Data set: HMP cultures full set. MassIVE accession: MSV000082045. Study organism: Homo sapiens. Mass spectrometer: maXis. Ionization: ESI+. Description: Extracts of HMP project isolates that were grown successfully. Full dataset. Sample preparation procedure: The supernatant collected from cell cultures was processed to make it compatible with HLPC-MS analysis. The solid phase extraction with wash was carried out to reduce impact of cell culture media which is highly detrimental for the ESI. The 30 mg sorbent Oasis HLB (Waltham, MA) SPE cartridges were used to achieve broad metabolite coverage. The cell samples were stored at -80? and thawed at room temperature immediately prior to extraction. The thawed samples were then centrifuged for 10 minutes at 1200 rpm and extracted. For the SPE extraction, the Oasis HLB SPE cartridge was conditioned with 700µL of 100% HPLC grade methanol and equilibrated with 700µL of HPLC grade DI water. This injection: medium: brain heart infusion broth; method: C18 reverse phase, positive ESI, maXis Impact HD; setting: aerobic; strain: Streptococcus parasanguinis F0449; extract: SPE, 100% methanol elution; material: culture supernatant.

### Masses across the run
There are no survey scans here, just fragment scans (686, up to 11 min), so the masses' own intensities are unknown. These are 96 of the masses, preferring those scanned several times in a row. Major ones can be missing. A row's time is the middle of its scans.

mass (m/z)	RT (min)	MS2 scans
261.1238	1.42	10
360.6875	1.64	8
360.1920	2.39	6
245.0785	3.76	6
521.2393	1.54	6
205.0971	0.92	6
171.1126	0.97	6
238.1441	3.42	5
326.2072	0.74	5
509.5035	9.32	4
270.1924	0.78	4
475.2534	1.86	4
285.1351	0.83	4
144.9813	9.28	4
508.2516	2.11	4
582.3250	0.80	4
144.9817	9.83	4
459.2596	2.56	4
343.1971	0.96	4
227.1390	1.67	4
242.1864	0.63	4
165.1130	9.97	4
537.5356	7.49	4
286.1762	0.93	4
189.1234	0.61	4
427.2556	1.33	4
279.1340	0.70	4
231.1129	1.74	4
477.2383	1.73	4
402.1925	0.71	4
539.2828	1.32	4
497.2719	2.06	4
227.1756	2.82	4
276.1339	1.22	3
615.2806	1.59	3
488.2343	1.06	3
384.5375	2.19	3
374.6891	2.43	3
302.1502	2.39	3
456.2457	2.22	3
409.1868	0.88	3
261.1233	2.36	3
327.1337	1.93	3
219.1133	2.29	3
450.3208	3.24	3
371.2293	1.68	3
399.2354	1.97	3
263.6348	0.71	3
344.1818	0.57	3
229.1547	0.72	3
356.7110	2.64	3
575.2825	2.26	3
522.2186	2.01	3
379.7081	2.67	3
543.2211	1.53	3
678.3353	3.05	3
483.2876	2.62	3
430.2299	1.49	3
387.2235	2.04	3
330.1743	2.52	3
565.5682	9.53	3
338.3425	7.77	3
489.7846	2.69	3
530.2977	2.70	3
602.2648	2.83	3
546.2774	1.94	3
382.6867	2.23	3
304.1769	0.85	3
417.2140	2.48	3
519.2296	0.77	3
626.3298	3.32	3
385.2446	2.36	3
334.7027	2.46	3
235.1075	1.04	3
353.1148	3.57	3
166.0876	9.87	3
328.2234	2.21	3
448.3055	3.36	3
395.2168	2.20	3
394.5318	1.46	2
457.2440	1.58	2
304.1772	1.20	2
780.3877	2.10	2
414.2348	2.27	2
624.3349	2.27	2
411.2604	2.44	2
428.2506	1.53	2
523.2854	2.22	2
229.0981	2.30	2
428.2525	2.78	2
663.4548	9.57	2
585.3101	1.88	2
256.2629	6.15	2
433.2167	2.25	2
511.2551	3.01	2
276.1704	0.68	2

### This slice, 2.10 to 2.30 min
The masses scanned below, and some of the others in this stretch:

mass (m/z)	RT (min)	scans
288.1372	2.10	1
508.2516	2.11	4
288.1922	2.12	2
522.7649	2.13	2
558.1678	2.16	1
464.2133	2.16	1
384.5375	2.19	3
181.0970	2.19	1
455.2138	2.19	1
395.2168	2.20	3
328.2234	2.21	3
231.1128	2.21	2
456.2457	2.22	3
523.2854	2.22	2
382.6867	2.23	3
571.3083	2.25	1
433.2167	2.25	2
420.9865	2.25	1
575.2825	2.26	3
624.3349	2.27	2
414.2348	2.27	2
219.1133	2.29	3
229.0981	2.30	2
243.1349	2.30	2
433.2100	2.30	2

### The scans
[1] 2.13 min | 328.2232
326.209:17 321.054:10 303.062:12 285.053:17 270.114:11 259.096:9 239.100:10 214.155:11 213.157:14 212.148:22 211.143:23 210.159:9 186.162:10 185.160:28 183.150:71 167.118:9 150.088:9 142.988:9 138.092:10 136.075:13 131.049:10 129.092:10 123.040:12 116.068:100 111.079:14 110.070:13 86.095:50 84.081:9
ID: C16H30N3O4+; most likely C16H29N3O4 as [M+H]+. No structure assigned.

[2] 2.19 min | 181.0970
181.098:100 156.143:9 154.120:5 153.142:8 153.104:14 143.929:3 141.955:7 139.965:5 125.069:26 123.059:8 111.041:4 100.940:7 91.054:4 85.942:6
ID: Ion formula probably C9H13N2O2+.

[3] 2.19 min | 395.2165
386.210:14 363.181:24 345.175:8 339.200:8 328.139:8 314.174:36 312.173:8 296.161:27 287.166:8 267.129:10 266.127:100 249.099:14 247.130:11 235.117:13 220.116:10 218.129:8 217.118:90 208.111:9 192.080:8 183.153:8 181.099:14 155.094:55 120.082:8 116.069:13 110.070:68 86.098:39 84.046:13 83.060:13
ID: Low-mass fragments fit 83.060 C4H7N2+. Candidate ion formulas, none certain: C19H28N6NaO2+ 0.40. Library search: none.

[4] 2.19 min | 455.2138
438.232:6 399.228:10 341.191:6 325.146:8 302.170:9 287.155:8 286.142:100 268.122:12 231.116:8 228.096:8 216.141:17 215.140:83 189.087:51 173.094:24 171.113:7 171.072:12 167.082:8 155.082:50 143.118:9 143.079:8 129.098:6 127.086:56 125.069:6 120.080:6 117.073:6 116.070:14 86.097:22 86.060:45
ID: Ion formula probably C20H31N4O8+. A better scan would help confirm this. Confidence 0.77.
Peak formulas, by exact mass: 302.170 = C13H24N3O5+ (C7H7NO3 lost) | 287.155 = C8H23N4O7+ (C12H8O lost) | 286.142 = C17H20NO3+ (C3H11N3O5 lost) | 231.116 = C18H15+ | 228.096 = C9H14N3O4+ | 215.140 = C10H19N2O3+ | 189.087 = C7H13N2O4+ | 173.094 = C10H11N3+• | 171.113 = C8H15N2O2+ | 143.118 = C7H15N2O+ | 127.086 = C6H11N2O+ | 120.080 = C8H10N+ | 116.070 = C5H10NO2+ | 86.097 = C5H12N+ | 86.060 = C4H8NO+

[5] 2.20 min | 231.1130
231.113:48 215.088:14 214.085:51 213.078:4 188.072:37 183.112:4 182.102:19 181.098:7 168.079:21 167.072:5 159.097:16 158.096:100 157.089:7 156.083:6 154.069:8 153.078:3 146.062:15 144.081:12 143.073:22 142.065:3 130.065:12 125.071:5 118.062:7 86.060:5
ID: [M+H]+ of C13H14N2O2, probably Tetrahydroharman-3-carboxylic acid, CC1NC(C(=O)O)Cc2c1[nH]c1ccccc21. Confidence 0.71. Class: Harmala alkaloids.
Peak formulas, by exact mass: 231.113 = C13H15N2O2+ (precursor) | 214.085 = C13H12NO2+ (NH3 lost) | 181.098 = C9H13N2O2+ (C4H2 lost) | 158.096 = C11H12N+ (C2H3NO2 lost) | 144.081 = C10H10N+ (C3H5NO2 lost) | 143.073 = C10H9N+• | 130.065 = C9H8N+ indolylmethyl (quinolinium) | 125.071 = C6H9N2O+ (C7H6O lost) | 86.060 = C4H8NO+ (C9H7NO lost)
Ranked candidates for C13H14N2O2 [M+H]+: 0.71 Tetrahydroharman-3-carboxylic acid, CC1NC(C(=O)O)Cc2c1[nH]c1ccccc21 | 0.29 other

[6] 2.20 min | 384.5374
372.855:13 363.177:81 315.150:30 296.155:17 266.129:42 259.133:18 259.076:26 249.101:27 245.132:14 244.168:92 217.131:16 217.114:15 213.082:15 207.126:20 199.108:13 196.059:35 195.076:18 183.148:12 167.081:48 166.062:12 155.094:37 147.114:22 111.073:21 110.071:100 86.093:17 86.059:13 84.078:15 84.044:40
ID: Low-mass fragments fit 86.059 C4H8NO+, 84.044 C4H6NO+. No formula scored well. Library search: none.

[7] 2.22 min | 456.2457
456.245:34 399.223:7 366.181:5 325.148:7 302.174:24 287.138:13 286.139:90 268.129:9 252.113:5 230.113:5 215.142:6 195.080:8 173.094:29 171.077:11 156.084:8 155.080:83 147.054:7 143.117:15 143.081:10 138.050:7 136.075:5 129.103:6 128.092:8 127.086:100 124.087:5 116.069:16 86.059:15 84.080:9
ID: C20H34N5O7+; most likely C20H33N5O7 as [M+H]+. No structure assigned. Confidence 0.88. Class: Polypeptides. A better scan would help confirm this.
Peak formulas, by exact mass: 456.245 = C20H34N5O7+ (precursor) | 399.223 = C18H31N4O6+ (C2H3NO lost) | 325.148 = C14H21N4O5+ (C6H13NO2 lost) | 302.174 = C18H24NO3+ (C2H10N4O4 lost) | 286.139 = C12H20N3O5+ (C8H14N2O2 lost) | 268.129 = C12H18N3O4+ (C8H16N2O3 lost) | 230.113 = C9H16N3O4+ | 215.142 = C15H19O+ | 195.080 = C14H11O+ | 173.094 = C10H11N3+• | 171.077 = C7H11N2O3+ | 155.080 = C7H11N2O2+ | 147.054 = C8H7N2O+ | 143.117 = C7H15N2O+ | 143.081 = C6H11N2O2+ | 136.075 = C8H10NO+ | 127.086 = C6H11N2O+ | 124.087 = C6H10N3+ | 116.069 = C5H10NO2+ | 86.059 = C4H8NO+ | 84.080 = C5H10N+

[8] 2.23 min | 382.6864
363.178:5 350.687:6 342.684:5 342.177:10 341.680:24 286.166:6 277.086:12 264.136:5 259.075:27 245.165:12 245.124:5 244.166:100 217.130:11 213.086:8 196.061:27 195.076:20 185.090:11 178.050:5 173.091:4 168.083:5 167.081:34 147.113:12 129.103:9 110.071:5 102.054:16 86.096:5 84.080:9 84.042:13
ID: Low-mass fragments fit 129.103 C6H13N2O+, 102.054 C4H8NO2+, 84.080 C5H10N+. No formula scored well. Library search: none.

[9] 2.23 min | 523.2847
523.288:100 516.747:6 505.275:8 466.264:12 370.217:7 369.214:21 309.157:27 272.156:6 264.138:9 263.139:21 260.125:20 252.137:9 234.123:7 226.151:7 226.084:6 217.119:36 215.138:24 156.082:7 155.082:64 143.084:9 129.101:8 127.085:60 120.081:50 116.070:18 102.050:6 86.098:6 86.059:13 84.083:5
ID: C24H39N6O7+; most likely C24H38N6O7 as [M+H]+. No structure assigned. A better scan would help confirm this. Confidence 0.75.
Peak formulas, by exact mass: 523.288 = C24H39N6O7+ (precursor) | 505.275 = C24H37N6O6+ (H2O lost) | 466.264 = C22H36N5O6+ (C2H3NO lost) | 272.156 = C7H22N5O6+ | 264.138 = C18H18NO+ | 263.139 = C14H19N2O3+ | 252.137 = C17H18NO+ | 234.123 = C12H16N3O2+ | 226.151 = C6H20N5O4+ | 215.138 = C10H19N2O3+ | 156.082 = C11H10N+ | 143.084 = C11H11+ | 127.085 = C6H11N2O+ | 120.081 = C8H10N+ | 116.070 = C5H10NO2+ | 86.059 = C4H8NO+
Ranked candidates for C24H38N6O7 [M+H]+: 0.10 CC(C)C(NC(=O)C1CCCN1C(=O)CNC(=O)C1CCCN1C(=O)C1CCCN1C(=O)CN)C(=O)O (in silico) | 0.90 other

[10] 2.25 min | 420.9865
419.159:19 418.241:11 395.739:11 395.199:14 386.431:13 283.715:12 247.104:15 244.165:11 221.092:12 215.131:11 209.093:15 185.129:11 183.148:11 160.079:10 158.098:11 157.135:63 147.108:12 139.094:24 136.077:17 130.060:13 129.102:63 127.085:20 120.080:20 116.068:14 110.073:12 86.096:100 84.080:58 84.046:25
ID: Low-mass fragments fit 120.080 C8H10N+, 86.096 C5H12N+, 84.080 C5H10N+. No formula scored well. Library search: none.

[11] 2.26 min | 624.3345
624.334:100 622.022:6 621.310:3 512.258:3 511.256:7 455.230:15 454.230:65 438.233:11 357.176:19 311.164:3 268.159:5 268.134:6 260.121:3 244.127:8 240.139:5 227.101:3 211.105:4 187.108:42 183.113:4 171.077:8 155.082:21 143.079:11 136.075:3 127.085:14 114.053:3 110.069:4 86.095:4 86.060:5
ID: Ion formula probably C28H46N7O9+. Confidence 0.71.
Peak formulas, by exact mass: 624.334 = C28H46N7O9+ (precursor) | 511.256 = C27H35N4O6+ | 438.233 = C20H32N5O6+ (C8H14N2O3 lost) | 357.176 = C15H25N4O6+ | 311.164 = C20H23O3+ | 268.159 = C8H22N5O5+ | 187.108 = C8H15N2O3+ | 183.113 = C9H15N2O2+ | 171.077 = C10H9N3+• | 155.082 = C7H11N2O2+ | 136.075 = C8H10NO+ | 127.085 = C6H11N2O+ | 86.060 = C4H8NO+

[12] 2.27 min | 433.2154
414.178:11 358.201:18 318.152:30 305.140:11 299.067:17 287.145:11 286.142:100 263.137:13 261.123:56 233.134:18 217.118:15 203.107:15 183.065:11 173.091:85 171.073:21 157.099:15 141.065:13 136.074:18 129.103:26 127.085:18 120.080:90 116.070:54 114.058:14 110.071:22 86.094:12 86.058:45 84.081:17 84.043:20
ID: Low-mass fragments fit 120.080 C8H10N+, 116.070 C5H10NO2+, 84.081 C5H10N+. No formula scored well. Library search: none.

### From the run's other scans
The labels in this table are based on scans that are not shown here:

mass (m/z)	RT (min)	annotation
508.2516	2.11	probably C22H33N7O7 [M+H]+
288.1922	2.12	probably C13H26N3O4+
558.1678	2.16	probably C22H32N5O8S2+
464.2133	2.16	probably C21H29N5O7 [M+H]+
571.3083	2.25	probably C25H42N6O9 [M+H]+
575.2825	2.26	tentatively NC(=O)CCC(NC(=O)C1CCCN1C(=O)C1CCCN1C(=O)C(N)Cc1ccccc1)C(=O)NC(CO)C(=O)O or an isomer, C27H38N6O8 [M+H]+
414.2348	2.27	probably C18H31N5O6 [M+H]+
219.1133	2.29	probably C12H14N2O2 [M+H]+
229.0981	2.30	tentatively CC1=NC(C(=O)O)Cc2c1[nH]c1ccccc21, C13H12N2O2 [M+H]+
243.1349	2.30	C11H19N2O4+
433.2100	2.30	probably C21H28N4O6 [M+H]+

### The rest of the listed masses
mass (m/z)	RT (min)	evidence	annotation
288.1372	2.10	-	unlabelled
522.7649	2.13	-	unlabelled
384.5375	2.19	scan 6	unlabelled
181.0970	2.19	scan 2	tentatively C9H13N2O2+
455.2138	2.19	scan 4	tentatively C20H31N4O8+
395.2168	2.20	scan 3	unlabelled
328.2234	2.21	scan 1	probably C16H29N3O4 [M+H]+
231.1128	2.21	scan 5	likely Tetrahydroharman-3-carboxylic acid, C13H14N2O2 [M+H]+
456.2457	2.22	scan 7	probably C20H33N5O7 [M+H]+
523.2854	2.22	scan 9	probably C24H38N6O7 [M+H]+
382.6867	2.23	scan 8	unlabelled
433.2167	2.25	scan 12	unlabelled
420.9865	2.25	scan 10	unlabelled
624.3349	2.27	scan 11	tentatively C28H46N7O9+